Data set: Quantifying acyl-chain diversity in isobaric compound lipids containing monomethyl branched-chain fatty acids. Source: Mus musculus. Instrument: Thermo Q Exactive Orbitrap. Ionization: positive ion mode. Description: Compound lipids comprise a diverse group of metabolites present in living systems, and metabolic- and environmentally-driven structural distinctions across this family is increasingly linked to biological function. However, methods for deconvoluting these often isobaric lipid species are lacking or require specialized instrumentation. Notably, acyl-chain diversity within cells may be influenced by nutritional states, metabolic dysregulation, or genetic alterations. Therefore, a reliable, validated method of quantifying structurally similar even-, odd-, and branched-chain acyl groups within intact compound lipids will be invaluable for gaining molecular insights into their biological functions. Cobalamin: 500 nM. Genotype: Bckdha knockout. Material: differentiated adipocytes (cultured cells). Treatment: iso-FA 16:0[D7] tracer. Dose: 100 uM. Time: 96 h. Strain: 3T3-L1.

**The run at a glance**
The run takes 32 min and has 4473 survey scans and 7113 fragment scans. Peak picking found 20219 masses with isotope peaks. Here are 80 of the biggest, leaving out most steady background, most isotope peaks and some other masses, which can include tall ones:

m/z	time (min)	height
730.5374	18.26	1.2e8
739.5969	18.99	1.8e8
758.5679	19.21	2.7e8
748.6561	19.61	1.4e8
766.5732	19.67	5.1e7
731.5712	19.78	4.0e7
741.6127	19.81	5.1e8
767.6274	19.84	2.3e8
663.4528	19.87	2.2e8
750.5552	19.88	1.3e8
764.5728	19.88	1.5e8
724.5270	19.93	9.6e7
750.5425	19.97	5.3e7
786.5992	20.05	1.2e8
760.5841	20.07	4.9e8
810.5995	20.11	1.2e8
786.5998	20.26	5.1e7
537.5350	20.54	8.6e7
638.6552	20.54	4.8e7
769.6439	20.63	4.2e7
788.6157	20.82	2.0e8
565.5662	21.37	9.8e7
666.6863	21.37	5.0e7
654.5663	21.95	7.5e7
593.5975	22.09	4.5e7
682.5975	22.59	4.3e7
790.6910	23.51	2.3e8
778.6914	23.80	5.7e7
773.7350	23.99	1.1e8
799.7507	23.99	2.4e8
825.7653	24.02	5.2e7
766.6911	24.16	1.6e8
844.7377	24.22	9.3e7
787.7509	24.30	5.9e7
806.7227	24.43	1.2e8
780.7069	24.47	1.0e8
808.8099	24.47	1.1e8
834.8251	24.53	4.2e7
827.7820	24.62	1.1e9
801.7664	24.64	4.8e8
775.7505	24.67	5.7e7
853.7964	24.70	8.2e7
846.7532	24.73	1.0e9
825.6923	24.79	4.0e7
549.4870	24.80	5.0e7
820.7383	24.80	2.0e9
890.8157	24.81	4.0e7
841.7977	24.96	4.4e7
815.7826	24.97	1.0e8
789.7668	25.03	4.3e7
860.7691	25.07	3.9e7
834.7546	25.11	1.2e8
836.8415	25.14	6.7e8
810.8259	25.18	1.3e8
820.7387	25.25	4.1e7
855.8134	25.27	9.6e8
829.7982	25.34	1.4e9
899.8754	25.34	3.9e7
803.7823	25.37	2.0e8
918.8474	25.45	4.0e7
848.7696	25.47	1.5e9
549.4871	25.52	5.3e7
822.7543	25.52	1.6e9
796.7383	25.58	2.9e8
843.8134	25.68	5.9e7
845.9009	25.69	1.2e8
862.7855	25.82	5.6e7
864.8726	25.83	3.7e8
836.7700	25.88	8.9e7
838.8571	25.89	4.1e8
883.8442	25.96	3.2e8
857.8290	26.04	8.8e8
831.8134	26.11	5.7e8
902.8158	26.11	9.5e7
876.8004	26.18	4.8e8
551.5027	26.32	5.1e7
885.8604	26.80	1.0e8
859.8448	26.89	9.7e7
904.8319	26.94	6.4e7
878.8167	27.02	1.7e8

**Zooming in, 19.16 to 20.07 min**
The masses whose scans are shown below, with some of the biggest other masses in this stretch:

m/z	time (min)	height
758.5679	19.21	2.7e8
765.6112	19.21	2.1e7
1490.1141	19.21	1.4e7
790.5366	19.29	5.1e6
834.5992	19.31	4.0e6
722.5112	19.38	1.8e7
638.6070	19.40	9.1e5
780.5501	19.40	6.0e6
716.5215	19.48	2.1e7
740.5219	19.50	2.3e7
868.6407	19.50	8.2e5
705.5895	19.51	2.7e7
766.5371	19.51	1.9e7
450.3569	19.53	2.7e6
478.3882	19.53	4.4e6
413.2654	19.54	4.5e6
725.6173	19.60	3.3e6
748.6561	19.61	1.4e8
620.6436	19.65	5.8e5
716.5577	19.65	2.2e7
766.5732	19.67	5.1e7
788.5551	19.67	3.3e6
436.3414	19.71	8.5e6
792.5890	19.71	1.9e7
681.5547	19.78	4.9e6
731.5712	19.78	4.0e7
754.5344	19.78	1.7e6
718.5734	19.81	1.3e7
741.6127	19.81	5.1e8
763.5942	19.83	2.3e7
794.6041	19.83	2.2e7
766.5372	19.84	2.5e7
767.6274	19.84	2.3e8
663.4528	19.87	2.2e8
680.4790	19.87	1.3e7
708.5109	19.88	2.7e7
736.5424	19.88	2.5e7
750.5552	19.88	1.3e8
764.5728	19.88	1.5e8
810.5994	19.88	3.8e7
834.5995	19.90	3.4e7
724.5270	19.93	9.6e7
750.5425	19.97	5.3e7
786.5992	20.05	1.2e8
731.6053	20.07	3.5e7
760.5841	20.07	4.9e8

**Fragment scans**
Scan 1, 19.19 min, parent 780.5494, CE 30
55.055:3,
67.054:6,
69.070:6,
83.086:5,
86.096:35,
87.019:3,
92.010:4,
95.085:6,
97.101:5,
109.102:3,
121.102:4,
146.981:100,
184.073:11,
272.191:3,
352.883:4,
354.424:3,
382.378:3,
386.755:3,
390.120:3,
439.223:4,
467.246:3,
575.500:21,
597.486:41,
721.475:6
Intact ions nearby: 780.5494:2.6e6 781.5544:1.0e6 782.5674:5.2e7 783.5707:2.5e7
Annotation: Likely formula C42H80NO8P ([M+Na]+, ion C42H80NNaO8P+). Confidence 0.96. Class: Glycerophospholipids.
Peaks:
67.054 C5H7+
69.070 C5H9+
83.086 C6H11+
86.096 C5H12N+
95.085 C7H11+
97.101 C7H13+
121.102 C9H13+
146.981 C2H5NaO4P+
721.475 C39H71NaO8P+ loss of C3H9N

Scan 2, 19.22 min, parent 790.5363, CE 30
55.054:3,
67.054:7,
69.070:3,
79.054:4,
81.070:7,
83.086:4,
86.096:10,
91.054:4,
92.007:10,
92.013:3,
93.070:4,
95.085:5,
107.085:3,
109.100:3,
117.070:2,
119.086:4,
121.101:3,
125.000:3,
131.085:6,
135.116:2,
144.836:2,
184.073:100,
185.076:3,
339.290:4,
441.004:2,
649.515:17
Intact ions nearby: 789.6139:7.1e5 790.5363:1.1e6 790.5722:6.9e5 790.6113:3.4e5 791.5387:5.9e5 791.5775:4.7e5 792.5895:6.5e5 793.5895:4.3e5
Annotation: Ion formula C45H77NO8P+; adduct and structure open. Confidence 0.98. Class: Glycerophospholipids.
Peaks:
67.054 C5H7+
81.070 C6H9+
83.086 C6H11+
86.096 C5H12N+
93.070 C7H9+
95.085 C7H11+
131.085 C10H11+
184.073 C5H15NO4P+

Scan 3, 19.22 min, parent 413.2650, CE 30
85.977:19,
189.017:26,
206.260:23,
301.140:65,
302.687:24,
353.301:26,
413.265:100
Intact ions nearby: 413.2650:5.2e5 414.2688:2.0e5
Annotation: [M+Na]+ of C24H38O4; a weak lead is Dioctyl Phthalate, CCCCCCCCOC(=O)c1ccccc1C(=O)OCCCCCCCC or something close to it.

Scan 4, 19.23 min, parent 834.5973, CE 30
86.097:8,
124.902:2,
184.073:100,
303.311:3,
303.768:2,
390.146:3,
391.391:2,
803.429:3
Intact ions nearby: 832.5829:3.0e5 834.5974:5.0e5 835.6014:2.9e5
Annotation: PC 40:6, C48H84NO8P, [M+H]+; phosphatidylcholine by its class-specific fragments.
Peaks:
86.097 C5H12N+
184.073 C5H15NO4P+

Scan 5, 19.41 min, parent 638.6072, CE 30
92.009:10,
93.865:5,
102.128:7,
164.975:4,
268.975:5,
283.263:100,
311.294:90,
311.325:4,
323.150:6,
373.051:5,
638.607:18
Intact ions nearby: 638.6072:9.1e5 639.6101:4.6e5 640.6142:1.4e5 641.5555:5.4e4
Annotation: Ion formula C40H80NO4+; adduct and structure open. This scan alone may not settle the call. Confidence 0.93.
Peaks:
283.263 C18H35O2+
311.294 C20H39O2+
638.607 precursor

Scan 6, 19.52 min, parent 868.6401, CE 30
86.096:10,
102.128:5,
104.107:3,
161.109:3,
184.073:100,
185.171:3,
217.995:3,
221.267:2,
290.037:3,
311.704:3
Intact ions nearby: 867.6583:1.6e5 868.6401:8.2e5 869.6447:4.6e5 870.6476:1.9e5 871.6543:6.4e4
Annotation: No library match. No formula scored well. Fragments with one fitting formula: 102.128 C6H16N+, 86.096 C5H12N+.

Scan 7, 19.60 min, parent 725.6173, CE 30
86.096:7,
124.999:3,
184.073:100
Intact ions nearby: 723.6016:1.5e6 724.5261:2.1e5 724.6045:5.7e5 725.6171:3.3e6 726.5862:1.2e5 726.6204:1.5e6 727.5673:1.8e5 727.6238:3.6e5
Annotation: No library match. Tentative formulas, best first: C39H86N2O7P+ 0.13. Fragments with one fitting formula: 86.096 C5H12N+.

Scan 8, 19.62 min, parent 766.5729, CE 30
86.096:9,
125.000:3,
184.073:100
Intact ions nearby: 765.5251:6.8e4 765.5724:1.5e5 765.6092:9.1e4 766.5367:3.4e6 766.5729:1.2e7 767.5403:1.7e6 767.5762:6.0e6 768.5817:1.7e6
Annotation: Lipid: PC O-36:5 (C44H80NO7P, [M+H]+).
Peaks:
86.096 C5H12N+
184.073 C5H15NO4P+

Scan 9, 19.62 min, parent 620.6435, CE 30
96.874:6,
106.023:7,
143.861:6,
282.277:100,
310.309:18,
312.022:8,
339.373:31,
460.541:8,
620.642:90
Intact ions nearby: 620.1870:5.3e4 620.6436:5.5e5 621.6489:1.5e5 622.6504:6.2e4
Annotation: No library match. Tentative formulas, best first: C40H82N3O+ 0.12.

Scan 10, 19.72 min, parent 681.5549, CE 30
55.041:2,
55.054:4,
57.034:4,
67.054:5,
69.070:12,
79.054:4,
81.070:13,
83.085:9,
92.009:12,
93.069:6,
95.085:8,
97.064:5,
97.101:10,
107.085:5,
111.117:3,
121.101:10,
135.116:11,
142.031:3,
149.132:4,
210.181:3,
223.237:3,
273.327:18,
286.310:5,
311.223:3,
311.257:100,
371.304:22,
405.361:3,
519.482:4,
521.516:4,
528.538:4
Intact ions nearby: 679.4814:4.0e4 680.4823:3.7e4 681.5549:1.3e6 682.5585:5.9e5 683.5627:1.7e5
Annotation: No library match. Tentative formulas, best first: C43H73N2O4+ 0.23. Fragments with one fitting formula: 135.116 C10H15+, 121.101 C9H13+, 107.085 C8H11+, 97.101 C7H13+, 95.085 C7H11+, 93.069 C7H9+, 83.085 C6H11+, 81.070 C6H9+, 69.070 C5H9+.

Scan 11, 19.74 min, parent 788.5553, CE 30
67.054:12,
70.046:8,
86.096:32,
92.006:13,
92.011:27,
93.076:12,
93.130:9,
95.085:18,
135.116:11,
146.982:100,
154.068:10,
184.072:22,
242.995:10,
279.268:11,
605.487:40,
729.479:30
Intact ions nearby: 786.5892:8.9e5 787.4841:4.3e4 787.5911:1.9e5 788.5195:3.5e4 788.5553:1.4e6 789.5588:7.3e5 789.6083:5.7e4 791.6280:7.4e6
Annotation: Comes out with scan 8, and together they fit one molecule, C44H80NO7P, as [M+H]+ there and [M+Na]+ here. A weak lead: PC O-36:5, C44H80NO7P, [M+Na]+. Confidence 0.51.
Peaks:
67.054 C5H7+
86.096 C5H12N+
92.011 C3H3NNaO+
95.085 C7H11+
135.116 C10H15+
146.982 C2H5NaO4P+
279.268 C19H35O+
729.479 C41H71NaO7P+ loss of C3H9N

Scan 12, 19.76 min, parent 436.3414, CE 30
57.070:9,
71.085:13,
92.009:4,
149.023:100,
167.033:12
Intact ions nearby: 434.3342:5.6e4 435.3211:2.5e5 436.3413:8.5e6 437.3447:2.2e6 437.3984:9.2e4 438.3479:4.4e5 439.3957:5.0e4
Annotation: Likely formula C26H42O4 ([M+NH4]+, ion C26H46NO4+). Confidence 0.93. Class: Benzene and substituted derivatives.
Ranked candidates for C26H42O4 [M+NH4]+:
Dinonyl phthalate, CCCCCCCCCOC(=O)c1ccccc1C(=O)OCCCCCCCCC 11%
Octyl decyl phthalate, CCCCCCCCCCOC(=O)c1ccccc1C(=O)OCCCCCCCC 5%
1-O-heptyl 2-O-undecyl benzene-1,2-dicarboxylate, CCCCCCCCCCCOC(=O)c1ccccc1C(=O)OCCCCCCC 4%
bis(2-ethylheptyl) benzene-1,2-dicarboxylate, CCCCCC(CC)COC(=O)c1ccccc1C(=O)OCC(CC)CCCCC 3%
other 77%
Peaks:
57.070 C4H9+
71.085 C5H11+
149.023 C8H5O3+
167.033 C8H7O4+

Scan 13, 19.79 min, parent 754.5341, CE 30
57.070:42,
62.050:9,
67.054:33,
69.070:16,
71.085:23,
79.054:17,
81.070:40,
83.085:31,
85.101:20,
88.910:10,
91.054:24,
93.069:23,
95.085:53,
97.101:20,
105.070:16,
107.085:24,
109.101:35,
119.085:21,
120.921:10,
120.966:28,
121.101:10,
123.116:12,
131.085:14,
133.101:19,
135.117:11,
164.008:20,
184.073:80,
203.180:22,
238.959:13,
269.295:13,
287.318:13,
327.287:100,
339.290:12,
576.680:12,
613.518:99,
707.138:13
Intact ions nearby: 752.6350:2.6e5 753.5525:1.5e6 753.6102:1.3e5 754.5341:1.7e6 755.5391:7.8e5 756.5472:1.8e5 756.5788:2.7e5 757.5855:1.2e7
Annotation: Ion formula C42H77NO8P+; adduct and structure open. Confidence 1.00. Class: Glycerophospholipids.
Peaks:
57.070 C4H9+
67.054 C5H7+
69.070 C5H9+
71.085 C5H11+
79.054 C6H7+
81.070 C6H9+
83.085 C6H11+
85.101 C6H13+
91.054 C7H7+
93.069 C7H9+
95.085 C7H11+
97.101 C7H13+
105.070 C8H9+
107.085 C8H11+
109.101 C8H13+
119.085 C9H11+
121.101 C9H13+
123.116 C9H15+
131.085 C10H11+
133.101 C10H13+
135.117 C10H15+
184.073 C5H15NO4P+
339.290 C24H37N+•
613.518 C40H69O4+ loss of C2H8NO4P

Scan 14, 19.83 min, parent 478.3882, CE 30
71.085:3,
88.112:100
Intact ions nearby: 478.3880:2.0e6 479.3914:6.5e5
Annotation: Tentative composition C29H52NO4+. Confidence 0.89. Class: Steroids and steroid derivatives.
Peaks:
88.112 C5H14N+

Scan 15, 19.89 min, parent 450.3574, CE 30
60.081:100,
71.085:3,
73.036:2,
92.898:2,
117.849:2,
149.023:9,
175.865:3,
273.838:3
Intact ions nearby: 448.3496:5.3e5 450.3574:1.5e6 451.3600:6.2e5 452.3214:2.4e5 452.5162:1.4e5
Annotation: Ion formula C27H48NO4+; adduct and structure open. This scan alone may not settle the call. Confidence 0.95.
Peaks:
60.081 C3H10N+
149.023 C8H5O3+

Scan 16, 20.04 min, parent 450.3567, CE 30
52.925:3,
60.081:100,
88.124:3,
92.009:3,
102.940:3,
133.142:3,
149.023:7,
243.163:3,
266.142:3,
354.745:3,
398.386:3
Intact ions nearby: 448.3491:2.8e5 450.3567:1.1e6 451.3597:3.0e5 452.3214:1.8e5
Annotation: Tentative composition C27H48NO4+. This scan alone may not settle the call. Confidence 0.72.
Peaks:
60.081 C3H10N+
149.023 C8H5O3+

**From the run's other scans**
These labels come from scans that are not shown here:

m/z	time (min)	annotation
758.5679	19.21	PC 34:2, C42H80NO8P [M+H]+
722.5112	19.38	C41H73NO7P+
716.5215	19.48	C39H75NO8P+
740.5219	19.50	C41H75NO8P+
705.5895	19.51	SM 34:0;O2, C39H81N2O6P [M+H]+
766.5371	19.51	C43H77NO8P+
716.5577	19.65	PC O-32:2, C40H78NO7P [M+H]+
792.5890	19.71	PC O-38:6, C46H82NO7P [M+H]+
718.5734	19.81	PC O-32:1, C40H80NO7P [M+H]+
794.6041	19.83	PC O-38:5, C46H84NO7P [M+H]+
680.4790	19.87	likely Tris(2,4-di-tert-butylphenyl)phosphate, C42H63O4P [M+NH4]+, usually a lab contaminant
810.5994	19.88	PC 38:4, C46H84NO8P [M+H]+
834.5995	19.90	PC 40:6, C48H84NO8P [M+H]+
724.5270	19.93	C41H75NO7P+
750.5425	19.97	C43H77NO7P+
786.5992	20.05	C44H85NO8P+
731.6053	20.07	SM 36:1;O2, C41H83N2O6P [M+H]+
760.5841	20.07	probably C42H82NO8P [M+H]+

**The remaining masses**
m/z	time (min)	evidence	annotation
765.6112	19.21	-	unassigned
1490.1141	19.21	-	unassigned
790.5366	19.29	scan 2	C45H77NO8P+
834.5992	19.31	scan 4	PC 40:6, C48H84NO8P [M+H]+
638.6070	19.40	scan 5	probably C40H80NO4+
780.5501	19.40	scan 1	probably C42H80NO8P [M+Na]+
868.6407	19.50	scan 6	unassigned
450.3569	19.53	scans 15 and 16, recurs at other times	probably C27H48NO4+ (perhaps background, or a peak's tail)
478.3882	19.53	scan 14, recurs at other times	tentatively C29H52NO4+ (perhaps background, or a peak's tail)
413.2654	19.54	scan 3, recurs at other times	tentatively Dioctyl Phthalate or an isomer, C24H38O4 [M+Na]+, usually a lab contaminant (perhaps background, or a peak's tail)
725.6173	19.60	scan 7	unassigned
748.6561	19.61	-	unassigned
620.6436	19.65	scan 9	unassigned
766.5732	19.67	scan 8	PC O-36:5, C44H80NO7P [M+H]+
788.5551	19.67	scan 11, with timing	probably [M+Na]+ of the molecule that gives 766.5732 (PC O-36:5)
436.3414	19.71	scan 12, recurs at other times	probably C26H42O4 [M+NH4]+ (perhaps background, or a peak's tail)
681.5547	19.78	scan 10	unassigned
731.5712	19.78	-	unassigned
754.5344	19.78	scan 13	C42H77NO8P+
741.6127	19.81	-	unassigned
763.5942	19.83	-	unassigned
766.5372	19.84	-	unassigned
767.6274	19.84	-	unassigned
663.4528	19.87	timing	probably [M+H]+ of the molecule that gives 680.4790 (likely Tris(2,4-di-tert-butylphenyl)phosphate), usually a lab contaminant
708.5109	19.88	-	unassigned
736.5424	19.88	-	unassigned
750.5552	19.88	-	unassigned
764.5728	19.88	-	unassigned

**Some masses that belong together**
- At 19.67 min, 2 masses probably come from one molecule, PC O-36:5 (C44H80NO7P): 766.5732 [M+H]+ and 788.5551 [M+Na]+.
- At 19.87 min, 2 masses probably come from one molecule, likely Tris(2,4-di-tert-butylphenyl)phosphate (C42H63O4P), usually a lab contaminant: 680.4790 [M+NH4]+ and 663.4528 [M+H]+.